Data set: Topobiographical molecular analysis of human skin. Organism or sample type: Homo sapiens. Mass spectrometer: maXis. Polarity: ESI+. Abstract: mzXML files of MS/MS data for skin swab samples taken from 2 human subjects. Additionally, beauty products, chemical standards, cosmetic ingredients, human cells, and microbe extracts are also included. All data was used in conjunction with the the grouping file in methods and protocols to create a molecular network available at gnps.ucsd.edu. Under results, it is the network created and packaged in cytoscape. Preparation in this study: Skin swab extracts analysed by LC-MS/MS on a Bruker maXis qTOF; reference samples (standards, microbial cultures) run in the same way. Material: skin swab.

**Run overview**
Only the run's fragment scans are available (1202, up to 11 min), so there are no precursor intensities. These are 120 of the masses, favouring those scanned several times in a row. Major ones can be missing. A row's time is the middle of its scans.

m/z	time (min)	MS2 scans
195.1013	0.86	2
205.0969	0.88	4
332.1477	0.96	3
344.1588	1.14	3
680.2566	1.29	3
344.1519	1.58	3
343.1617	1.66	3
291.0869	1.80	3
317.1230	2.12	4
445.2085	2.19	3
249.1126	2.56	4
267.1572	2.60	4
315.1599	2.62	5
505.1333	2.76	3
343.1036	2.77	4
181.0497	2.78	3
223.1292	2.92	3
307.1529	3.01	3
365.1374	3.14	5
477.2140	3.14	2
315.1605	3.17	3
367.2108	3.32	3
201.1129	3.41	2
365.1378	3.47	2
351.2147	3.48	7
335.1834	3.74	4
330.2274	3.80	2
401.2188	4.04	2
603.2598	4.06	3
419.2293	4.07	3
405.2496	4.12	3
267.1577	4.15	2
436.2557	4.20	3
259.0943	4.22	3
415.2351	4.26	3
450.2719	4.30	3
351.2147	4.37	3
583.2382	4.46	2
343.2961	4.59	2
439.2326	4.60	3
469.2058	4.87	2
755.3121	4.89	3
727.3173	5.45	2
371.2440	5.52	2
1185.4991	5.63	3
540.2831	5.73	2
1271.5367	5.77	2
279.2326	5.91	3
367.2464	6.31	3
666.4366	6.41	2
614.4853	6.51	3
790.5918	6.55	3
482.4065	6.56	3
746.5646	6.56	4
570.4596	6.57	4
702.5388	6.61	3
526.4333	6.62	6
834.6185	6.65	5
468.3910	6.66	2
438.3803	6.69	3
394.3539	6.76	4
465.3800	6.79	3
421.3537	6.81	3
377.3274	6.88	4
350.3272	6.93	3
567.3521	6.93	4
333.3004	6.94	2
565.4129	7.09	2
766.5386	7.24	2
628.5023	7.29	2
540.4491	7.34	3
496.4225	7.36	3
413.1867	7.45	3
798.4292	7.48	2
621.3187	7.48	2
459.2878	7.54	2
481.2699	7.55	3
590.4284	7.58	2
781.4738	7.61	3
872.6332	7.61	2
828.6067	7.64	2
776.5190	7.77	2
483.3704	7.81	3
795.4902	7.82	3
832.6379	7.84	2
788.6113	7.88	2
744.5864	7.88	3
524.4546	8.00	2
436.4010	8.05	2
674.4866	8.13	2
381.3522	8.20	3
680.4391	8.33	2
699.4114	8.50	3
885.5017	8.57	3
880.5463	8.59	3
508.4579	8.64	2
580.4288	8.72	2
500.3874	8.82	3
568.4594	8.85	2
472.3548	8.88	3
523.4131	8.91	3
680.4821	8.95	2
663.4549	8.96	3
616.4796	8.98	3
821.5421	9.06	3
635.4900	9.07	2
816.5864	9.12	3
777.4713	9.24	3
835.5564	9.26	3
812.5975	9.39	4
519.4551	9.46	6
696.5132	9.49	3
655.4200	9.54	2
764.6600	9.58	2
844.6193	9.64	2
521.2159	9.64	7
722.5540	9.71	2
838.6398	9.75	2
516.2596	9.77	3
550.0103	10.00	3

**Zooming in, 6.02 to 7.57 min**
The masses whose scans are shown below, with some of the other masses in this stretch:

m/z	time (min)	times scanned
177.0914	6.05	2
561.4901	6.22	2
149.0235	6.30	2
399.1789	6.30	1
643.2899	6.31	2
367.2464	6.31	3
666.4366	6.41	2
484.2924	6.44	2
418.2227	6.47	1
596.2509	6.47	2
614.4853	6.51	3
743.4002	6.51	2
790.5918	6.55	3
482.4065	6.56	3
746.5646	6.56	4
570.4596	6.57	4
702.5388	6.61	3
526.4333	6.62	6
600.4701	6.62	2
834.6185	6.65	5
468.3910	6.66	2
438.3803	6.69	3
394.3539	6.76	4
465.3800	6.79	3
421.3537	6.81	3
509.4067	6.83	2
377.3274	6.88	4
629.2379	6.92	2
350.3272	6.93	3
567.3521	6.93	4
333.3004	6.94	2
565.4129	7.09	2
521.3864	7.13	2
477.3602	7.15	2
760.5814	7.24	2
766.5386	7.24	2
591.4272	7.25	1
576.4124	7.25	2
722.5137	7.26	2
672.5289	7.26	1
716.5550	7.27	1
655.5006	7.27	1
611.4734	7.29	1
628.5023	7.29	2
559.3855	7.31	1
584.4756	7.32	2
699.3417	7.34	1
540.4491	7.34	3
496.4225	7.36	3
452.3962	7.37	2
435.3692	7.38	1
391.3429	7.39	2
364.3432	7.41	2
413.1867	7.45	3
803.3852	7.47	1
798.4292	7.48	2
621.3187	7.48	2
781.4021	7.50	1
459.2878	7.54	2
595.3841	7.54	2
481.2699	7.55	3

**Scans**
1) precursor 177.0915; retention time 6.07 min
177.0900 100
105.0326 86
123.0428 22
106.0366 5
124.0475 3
Composition C11H13O2+; not identified further. (p = 0.99).
Assigned peaks: 105.0326 = C7H5O+; 123.0428 = C7H7O2+; 177.0900 = precursor

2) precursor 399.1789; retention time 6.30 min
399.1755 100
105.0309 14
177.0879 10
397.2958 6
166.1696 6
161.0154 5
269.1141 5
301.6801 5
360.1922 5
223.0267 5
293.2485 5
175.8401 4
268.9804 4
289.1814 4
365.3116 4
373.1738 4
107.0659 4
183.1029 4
Composition C21H28NaO6+; not identified further. This ion alone may not settle the call.

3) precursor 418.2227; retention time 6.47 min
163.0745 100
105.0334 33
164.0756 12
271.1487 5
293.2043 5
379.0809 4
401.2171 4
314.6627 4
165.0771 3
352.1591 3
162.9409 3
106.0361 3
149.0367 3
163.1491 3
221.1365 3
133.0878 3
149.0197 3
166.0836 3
Best ion formula, uncertain: C23H32NO6+. (p = 0.54).
Assigned peaks: 105.0334 = C7H5O+; 163.0745 = C10H11O2+; 271.1487 = C21H19+

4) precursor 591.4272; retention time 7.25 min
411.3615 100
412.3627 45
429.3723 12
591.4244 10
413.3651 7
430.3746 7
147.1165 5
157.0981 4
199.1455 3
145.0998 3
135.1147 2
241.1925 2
Tentatively CCC(CCC(C)C1CCC2C3C(=O)C=C4CC(OC5OC(CO)C(O)C(O)C5O)CCC4(C)C3CCC12C)C(C)C or a related isomer (C35H58O7, [M+H]+). (p = 0.58).
Assigned peaks: 147.1165 = C11H15+; 411.3615 = C29H47O+; 429.3723 = C29H49O2+; 591.4244 = precursor

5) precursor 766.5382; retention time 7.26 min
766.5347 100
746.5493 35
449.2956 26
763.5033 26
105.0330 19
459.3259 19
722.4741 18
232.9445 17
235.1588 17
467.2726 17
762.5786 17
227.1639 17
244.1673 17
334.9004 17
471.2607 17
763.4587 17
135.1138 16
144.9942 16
Best ion formula, uncertain: C43H77NO8P+.

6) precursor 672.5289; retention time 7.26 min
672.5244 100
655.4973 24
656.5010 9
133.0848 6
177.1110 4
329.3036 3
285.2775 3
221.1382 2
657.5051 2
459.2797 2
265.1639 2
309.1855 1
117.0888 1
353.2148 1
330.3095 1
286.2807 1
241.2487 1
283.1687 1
Tentatively CCCCCCCCCCCCCCOCCOCCOCCOCCOCCOCCOCCOCCOCCOCCO or a related isomer (C34H70O11, [M+NH4]+). (p = 0.53).
Assigned peaks: 117.0888 = C6H13O2+; 133.0848 = C6H13O3+; 177.1110 = C8H17O4+; 221.1382 = C10H21O5+; 265.1639 = C12H25O6+; 285.2775 = C18H37O2+; 329.3036 = C20H41O3+; 353.2148 = C16H33O8+; 459.2797 = C20H43O11+; 655.4973 = C34H71O11+; 672.5244 = precursor

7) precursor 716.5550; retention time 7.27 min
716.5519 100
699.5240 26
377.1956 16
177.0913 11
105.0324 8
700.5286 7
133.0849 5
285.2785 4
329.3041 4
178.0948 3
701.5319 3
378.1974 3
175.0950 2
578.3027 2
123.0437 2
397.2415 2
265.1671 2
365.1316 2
C36H78NO12+; most likely C36H74O12 as [M+NH4]+. No structure assigned. (p = 0.76).
Candidates for C36H74O12 [M+NH4]+, with the chance of each: CCCCCCCCCCCCCCOCCOCCOCCOCCOCCOCCOCCOCCOCCOCCOCCO 37%; not listed 63%
Assigned peaks: 105.0324 = C7H5O+; 123.0437 = C7H7O2+; 133.0849 = C6H13O3+; 175.0950 = C8H15O4+; 177.0913 = C11H13O2+; 285.2785 = C18H37O2+; 329.3041 = C20H41O3+; 699.5240 = C36H75O12+; 716.5519 = precursor

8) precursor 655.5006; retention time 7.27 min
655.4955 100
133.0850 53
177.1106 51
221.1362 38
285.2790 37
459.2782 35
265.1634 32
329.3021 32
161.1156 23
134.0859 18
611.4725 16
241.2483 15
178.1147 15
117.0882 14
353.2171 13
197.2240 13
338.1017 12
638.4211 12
Comes out with scan 6, and together they fit one molecule, C34H70O11, as [M+NH4]+ there and [M+H]+ here. So this ion is probably C34H71O11+.
Candidates for C34H70O11 [M+H]+, with the chance of each: CCCCCCCCCCCCCCOCCOCCOCCOCCOCCOCCOCCOCCOCCOCCO 38%; not listed 62%
Assigned peaks: 133.0850 = C6H13O3+; 161.1156 = C8H17O3+; 177.1106 = C8H17O4+; 197.2240 = C14H29+; 221.1362 = C10H21O5+; 265.1634 = C12H25O6+; 285.2790 = C18H37O2+; 329.3021 = C20H41O3+; 353.2171 = C16H33O8+; 459.2782 = C20H43O11+; 611.4725 = C32H67O10+; 655.4955 = precursor

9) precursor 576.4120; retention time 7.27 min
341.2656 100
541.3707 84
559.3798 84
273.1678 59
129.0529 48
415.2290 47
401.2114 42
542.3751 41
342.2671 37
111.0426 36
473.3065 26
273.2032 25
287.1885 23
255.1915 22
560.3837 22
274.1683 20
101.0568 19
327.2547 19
Composition C30H58NO9+; not identified further. (p = 0.97).
Assigned peaks: 111.0426 = C6H7O2+; 129.0529 = C6H9O3+; 255.1915 = C15H27O3+; 273.1678 = C14H25O5+; 273.2032 = C15H29O4+; 327.2547 = C19H35O4+; 341.2656 = C20H37O4+; 473.3065 = C25H45O8+; 541.3707 = C30H53O8+; 559.3798 = C30H55O9+

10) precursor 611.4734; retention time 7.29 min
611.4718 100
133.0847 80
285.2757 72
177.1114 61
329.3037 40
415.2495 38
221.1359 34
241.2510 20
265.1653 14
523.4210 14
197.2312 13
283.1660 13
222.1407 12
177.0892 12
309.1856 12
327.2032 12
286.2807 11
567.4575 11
C32H67O10+; most likely C32H66O10 as [M+H]+. No structure assigned. (p = 0.74).
Candidates for C32H66O10 [M+H]+, with the chance of each: CCCCCCCCCCCCCCOCCOCCOCCOCCOCCOCCOCCOCCOCCO 38%; CCCCCCCCCCCCOCCCCOCCOCCOCCOCCOCCOCCOCCOCCO 8%; CC(C)(C)OCCCCCCCCCCCCOCCOCCOCCOCCOCCOCCOCCOCCO 7%; CCCCCCCCCCCCOCCC(C)OCCOCCOCCOCCOCCOCCOCCOCCO 3%; not listed 44%
Assigned peaks: 133.0847 = C6H13O3+; 177.0892 = C11H13O2+; 177.1114 = C8H17O4+; 221.1359 = C10H21O5+; 241.2510 = C16H33O+; 265.1653 = C12H25O6+; 283.1660 = C19H23O2+; 285.2757 = C18H37O2+; 327.2032 = C14H31O8+; 329.3037 = C20H41O3+; 415.2495 = C18H39O10+; 523.4210 = C28H59O8+; 611.4718 = precursor

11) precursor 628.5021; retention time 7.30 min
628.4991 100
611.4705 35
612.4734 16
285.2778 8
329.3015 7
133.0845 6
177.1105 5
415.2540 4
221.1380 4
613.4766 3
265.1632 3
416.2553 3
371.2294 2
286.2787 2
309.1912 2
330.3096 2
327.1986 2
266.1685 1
Comes out with scan 10, and the two masses fit one molecule, C32H66O10, as [M+H]+ there and [M+NH4]+ here. Tentatively CCCCCCCCCCCCCCOCCOCCOCCOCCOCCOCCOCCOCCOCCO or a related isomer (C32H66O10, [M+NH4]+). (p = 0.52).
Assigned peaks: 133.0845 = C6H13O3+; 177.1105 = C8H17O4+; 221.1380 = C10H21O5+; 265.1632 = C12H25O6+; 285.2778 = C18H37O2+; 309.1912 = C14H29O7+; 327.1986 = C14H31O8+; 329.3015 = C20H41O3+; 371.2294 = C16H35O9+; 415.2540 = C18H39O10+; 611.4705 = C32H67O10+; 628.4991 = precursor

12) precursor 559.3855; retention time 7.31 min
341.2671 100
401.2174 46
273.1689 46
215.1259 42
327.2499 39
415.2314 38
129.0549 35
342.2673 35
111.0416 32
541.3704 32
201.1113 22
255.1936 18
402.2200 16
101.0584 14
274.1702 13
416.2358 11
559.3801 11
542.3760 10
C30H55O9+; most likely C30H54O9 as [M+H]+. No structure assigned. (p = 0.77).
Assigned peaks: 101.0584 = C5H9O2+; 111.0416 = C6H7O2+; 129.0549 = C6H9O3+; 201.1113 = C10H17O4+; 215.1259 = C11H19O4+; 255.1936 = C15H27O3+; 273.1689 = C14H25O5+; 327.2499 = C19H35O4+; 341.2671 = C20H37O4+; 401.2174 = C20H33O8+; 415.2314 = C21H35O8+; 541.3704 = C30H53O8+; 559.3801 = precursor

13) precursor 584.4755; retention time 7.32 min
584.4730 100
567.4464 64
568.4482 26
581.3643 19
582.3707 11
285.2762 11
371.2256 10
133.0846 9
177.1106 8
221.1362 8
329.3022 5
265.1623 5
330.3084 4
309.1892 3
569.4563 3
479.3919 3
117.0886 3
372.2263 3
Tentatively CCCCCCCCCCCCCCOCCOCCOCCOCCOCCOCCOCCOCCO or a related isomer (C30H62O9, [M+NH4]+). (p = 0.70). Likely class: Organooxygen compounds.
Assigned peaks: 117.0886 = C6H13O2+; 133.0846 = C6H13O3+; 177.1106 = C8H17O4+; 221.1362 = C10H21O5+; 265.1623 = C12H25O6+; 285.2762 = C18H37O2+; 309.1892 = C14H29O7+; 371.2256 = C16H35O9+; 479.3919 = C26H55O7+; 567.4464 = C30H63O9+; 584.4730 = precursor

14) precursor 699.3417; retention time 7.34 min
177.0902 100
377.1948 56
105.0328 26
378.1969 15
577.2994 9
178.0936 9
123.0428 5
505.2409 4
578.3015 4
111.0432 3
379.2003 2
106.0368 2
Best ion formula, uncertain: C38H51O12+. This ion alone may not settle the call. (p = 0.57).
Assigned peaks: 105.0328 = C7H5O+; 123.0428 = C7H7O2+; 177.0902 = C11H13O2+; 377.1948 = C21H29O6+; 577.2994 = C31H45O10+

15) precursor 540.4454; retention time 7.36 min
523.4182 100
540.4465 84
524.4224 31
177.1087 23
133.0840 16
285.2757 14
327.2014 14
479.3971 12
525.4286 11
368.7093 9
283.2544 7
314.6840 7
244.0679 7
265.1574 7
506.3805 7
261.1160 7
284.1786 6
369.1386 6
Tentatively CCCCCCCCCCCCCCOCCOCCOCCOCCOCCOCCOCCO or a related isomer (C28H58O8, [M+NH4]+). A better scan would help confirm this. (p = 0.60).
Assigned peaks: 285.2757 = C18H37O2+; 327.2014 = C14H31O8+; 479.3971 = C26H55O7+; 523.4182 = C28H59O8+; 540.4465 = precursor

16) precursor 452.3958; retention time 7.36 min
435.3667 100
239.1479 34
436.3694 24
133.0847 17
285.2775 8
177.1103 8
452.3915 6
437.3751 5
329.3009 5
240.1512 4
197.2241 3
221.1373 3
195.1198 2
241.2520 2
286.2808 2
Tentatively CCCCCCCCCCCCCCOCCOCCOCCOCCOCCO or a related isomer (C24H50O6, [M+NH4]+). (p = 0.52). Likely class: Organooxygen compounds.
Assigned peaks: 239.1479 = C10H23O6+; 435.3667 = C24H51O6+; 452.3915 = precursor

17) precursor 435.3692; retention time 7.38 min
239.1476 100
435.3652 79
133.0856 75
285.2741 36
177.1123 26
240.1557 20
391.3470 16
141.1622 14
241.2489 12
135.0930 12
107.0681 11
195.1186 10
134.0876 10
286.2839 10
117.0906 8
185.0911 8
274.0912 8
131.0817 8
Comes out with scan 16, and together they fit one molecule, C24H50O6, as [M+NH4]+ there and [M+H]+ here. So this ion is probably C24H51O6+.
Candidates for C24H50O6 [M+H]+, with the chance of each: CCCCCCCCCCCCCCOCCOCCOCCOCCOCCO 35%; not listed 65%
Assigned peaks: 107.0681 = C4H11O3+; 117.0906 = C6H13O2+; 141.1622 = C10H21+; 239.1476 = C10H23O6+; 241.2489 = C16H33O+; 285.2741 = C18H37O2+; 435.3652 = precursor

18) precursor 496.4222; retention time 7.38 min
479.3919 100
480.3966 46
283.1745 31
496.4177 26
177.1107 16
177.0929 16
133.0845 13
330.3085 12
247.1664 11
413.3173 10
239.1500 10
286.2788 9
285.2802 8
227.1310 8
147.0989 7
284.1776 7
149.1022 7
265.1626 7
Tentatively 3,6,9,12,15,18-Hexaoxadotriacontan-1-ol, CCCCCCCCCCCCCCOCCOCCOCCOCCOCCOCCO or a related isomer (C26H54O7, [M+NH4]+). A better scan would help confirm this. (p = 0.61).
Assigned peaks: 147.0989 = C7H15O3+; 247.1664 = C16H23O2+; 265.1626 = C12H25O6+; 283.1745 = C12H27O7+; 479.3919 = C26H55O7+; 496.4177 = precursor

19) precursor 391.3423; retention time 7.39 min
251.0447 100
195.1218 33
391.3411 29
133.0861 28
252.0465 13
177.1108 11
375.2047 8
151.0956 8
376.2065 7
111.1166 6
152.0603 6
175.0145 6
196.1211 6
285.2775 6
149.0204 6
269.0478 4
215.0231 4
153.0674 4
C22H47O5+; most likely C22H46O5 as [M+H]+. No structure assigned. Much of the strong signal is not assigned to this ion.

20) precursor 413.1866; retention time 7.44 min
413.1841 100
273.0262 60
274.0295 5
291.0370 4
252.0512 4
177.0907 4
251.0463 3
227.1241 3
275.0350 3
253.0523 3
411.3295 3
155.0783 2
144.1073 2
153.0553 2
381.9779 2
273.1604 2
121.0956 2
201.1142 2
[M+Na]+ of C22H31O4P; best candidate, uncertain: Isodecyl diphenyl phosphate, CC(C)CCCCCCCOP(=O)(Oc1ccccc1)Oc1ccccc1. (p = 0.53).
Candidates for C22H31O4P [M+Na]+, with the chance of each: Isodecyl diphenyl phosphate, CC(C)CCCCCCCOP(=O)(Oc1ccccc1)Oc1ccccc1 53%; decyl diphenyl phosphate, CCCCCCCCCCOP(=O)(Oc1ccccc1)Oc1ccccc1 10%; 3,7-dimethyloctyl diphenyl phosphate, CC(C)CCCC(C)CCOP(=O)(Oc1ccccc1)Oc1ccccc1 3%; not listed 34%
Assigned peaks: 251.0463 = C12H12O4P+; 273.0262 = C12H11NaO4P+; 413.1841 = precursor

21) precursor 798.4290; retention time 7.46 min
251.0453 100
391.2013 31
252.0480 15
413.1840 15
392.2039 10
Best ion formula, uncertain: C44H66NO8P2+. This ion alone may not settle the call. (p = 0.52)

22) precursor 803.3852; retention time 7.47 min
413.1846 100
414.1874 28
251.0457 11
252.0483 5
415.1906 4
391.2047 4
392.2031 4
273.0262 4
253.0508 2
Appears at about the same time as scan 20, and together they fit one molecule, C22H31O4P, as [M+Na]+ there and [2M+Na]+ here. That would make the ion C44H62NaO8P2+.

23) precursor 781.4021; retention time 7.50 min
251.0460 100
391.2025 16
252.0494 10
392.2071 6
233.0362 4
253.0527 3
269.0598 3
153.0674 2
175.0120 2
Composition C44H63O8P2+; not identified further. (p = 1.00) Likely class: Organic phosphoric acids and derivatives.

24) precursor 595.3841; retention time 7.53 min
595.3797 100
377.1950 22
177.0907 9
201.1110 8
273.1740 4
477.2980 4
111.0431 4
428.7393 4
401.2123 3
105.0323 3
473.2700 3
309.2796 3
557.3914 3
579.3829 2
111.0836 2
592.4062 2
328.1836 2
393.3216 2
Best ion formula, uncertain: C31H56NaO9+. This ion alone may not settle the call. (p = 0.78).
Assigned peaks: 111.0431 = C6H7O2+; 177.0907 = C11H13O2+; 201.1110 = C10H17O4+; 309.2796 = C20H37O2+; 377.1950 = C19H30NaO6+; 393.3216 = C21H45O6+; 595.3797 = precursor

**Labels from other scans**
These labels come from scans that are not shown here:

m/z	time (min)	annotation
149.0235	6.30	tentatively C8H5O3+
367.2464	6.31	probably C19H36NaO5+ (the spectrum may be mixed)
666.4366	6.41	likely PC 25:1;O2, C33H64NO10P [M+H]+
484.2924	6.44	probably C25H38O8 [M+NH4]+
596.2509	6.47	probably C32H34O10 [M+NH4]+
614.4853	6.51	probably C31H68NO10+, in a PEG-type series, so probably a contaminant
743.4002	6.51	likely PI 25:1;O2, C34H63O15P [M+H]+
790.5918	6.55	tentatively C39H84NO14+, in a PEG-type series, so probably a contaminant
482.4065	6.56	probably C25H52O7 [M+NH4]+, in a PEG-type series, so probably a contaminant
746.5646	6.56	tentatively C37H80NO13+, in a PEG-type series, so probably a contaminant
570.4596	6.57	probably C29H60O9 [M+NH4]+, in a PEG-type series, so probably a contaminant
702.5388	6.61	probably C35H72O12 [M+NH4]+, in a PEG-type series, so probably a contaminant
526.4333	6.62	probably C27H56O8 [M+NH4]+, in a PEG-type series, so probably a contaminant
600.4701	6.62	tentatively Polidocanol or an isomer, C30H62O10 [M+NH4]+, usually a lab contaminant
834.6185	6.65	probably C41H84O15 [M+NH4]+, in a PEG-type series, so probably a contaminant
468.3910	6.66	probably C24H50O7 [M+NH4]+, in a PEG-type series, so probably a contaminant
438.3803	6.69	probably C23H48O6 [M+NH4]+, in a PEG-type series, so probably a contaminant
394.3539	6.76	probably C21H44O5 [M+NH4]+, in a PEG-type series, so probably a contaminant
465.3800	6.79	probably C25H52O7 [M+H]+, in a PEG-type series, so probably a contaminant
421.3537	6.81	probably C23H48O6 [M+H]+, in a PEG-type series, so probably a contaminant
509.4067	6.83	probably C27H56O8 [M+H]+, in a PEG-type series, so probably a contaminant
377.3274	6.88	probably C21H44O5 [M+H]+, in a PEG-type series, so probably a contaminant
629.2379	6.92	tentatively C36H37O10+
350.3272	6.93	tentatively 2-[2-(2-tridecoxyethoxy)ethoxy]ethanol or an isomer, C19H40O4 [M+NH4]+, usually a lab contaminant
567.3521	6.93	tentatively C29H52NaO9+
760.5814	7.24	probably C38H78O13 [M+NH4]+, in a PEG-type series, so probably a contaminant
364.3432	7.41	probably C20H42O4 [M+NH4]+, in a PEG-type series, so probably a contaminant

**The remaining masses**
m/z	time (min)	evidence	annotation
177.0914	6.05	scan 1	C11H13O2+
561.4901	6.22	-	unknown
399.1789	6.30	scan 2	probably C21H28NaO6+
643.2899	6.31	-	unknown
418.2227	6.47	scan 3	tentatively C23H32NO6+
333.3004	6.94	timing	probably [M+H]+ of the molecule that gives 350.3272 (tentatively 2-[2-(2-tridecoxyethoxy)ethoxy]ethanol or an isomer), usually a lab contaminant
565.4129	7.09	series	probably a PEG-type polymer or detergent, one of a series with steps of C2H4O
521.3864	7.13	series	probably a PEG-type polymer or detergent, one of a series with steps of C2H4O
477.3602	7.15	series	probably a PEG-type polymer or detergent, one of a series with steps of C2H4O
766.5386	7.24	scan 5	tentatively C43H77NO8P+
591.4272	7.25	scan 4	tentatively CCC(CCC(C)C1CCC2C3C(=O)C=C4CC(OC5OC(CO)C(O)C(O)C5O)CCC4(C)C3CCC12C)C(C)C or an isomer, C35H58O7 [M+H]+
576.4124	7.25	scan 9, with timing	probably [M+NH4]+ of the molecule that gives 559.3855 (C30H54O9)
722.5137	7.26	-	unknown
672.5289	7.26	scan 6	tentatively CCCCCCCCCCCCCCOCCOCCOCCOCCOCCOCCOCCOCCOCCOCCO or an isomer, C34H70O11 [M+NH4]+, usually a lab contaminant
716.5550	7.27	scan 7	probably C36H74O12 [M+NH4]+, in a PEG-type series, so probably a contaminant
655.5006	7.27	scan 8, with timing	probably [M+H]+ of the molecule that gives 672.5289 (C34H70O11), usually a lab contaminant
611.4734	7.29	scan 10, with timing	probably [M+H]+ of the molecule that gives 628.5023 (tentatively CCCCCCCCCCCCCCOCCOCCOCCOCCOCCOCCOCCOCCOCCO or an isomer), usually a lab contaminant
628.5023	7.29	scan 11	tentatively CCCCCCCCCCCCCCOCCOCCOCCOCCOCCOCCOCCOCCOCCO or an isomer, C32H66O10 [M+NH4]+, usually a lab contaminant
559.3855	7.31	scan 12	probably C30H54O9 [M+H]+
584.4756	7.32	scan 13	tentatively CCCCCCCCCCCCCCOCCOCCOCCOCCOCCOCCOCCOCCO or an isomer, C30H62O9 [M+NH4]+, usually a lab contaminant
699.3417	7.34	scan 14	tentatively C38H51O12+
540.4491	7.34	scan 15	tentatively CCCCCCCCCCCCCCOCCOCCOCCOCCOCCOCCOCCO or an isomer, C28H58O8 [M+NH4]+, usually a lab contaminant
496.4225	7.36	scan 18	tentatively 3,6,9,12,15,18-Hexaoxadotriacontan-1-ol or an isomer, C26H54O7 [M+NH4]+, usually a lab contaminant
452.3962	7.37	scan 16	tentatively CCCCCCCCCCCCCCOCCOCCOCCOCCOCCO or an isomer, C24H50O6 [M+NH4]+, usually a lab contaminant
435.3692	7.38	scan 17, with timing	probably [M+H]+ of the molecule that gives 452.3962 (tentatively CCCCCCCCCCCCCCOCCOCCOCCOCCOCCO or an isomer), usually a lab contaminant
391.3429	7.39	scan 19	probably C22H46O5 [M+H]+ (the spectrum may be mixed)
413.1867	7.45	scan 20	tentatively Isodecyl diphenyl phosphate, C22H31O4P [M+Na]+, usually a lab contaminant
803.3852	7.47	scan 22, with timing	probably [2M+Na]+ of the molecule that gives 413.1867 (tentatively Isodecyl diphenyl phosphate), usually a lab contaminant
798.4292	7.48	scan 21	tentatively C44H66NO8P2+
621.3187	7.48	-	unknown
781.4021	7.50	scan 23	C44H63O8P2+
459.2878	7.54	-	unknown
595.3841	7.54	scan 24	tentatively C31H56NaO9+
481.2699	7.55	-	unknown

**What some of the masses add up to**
- At 6.93 min, 2 masses probably come from one molecule, tentatively 2-[2-(2-tridecoxyethoxy)ethoxy]ethanol or an isomer (C19H40O4), usually a lab contaminant: 350.3272 [M+NH4]+ and 333.3004 [M+H]+.
- At 7.26 min, 2 masses probably come from one molecule, tentatively CCCCCCCCCCCCCCOCCOCCOCCOCCOCCOCCOCCOCCOCCOCCO or an isomer (C34H70O11), usually a lab contaminant: 672.5289 [M+NH4]+ and 655.5006 [M+H]+.
- At 7.29 min, 2 masses probably come from one molecule, tentatively CCCCCCCCCCCCCCOCCOCCOCCOCCOCCOCCOCCOCCOCCO or an isomer (C32H66O10), usually a lab contaminant: 628.5023 [M+NH4]+ and 611.4734 [M+H]+.
- At 7.31 min, 2 masses probably come from one molecule, C30H54O9: 559.3855 [M+H]+ and 576.4124 [M+NH4]+.
- At 7.37 min, 2 masses probably come from one molecule, tentatively CCCCCCCCCCCCCCOCCOCCOCCOCCOCCO or an isomer (C24H50O6), usually a lab contaminant: 452.3962 [M+NH4]+ and 435.3692 [M+H]+.
- At 7.45 min, 2 masses probably come from one molecule, tentatively Isodecyl diphenyl phosphate (C22H31O4P), usually a lab contaminant: 413.1867 [M+Na]+ and 803.3852 [2M+Na]+.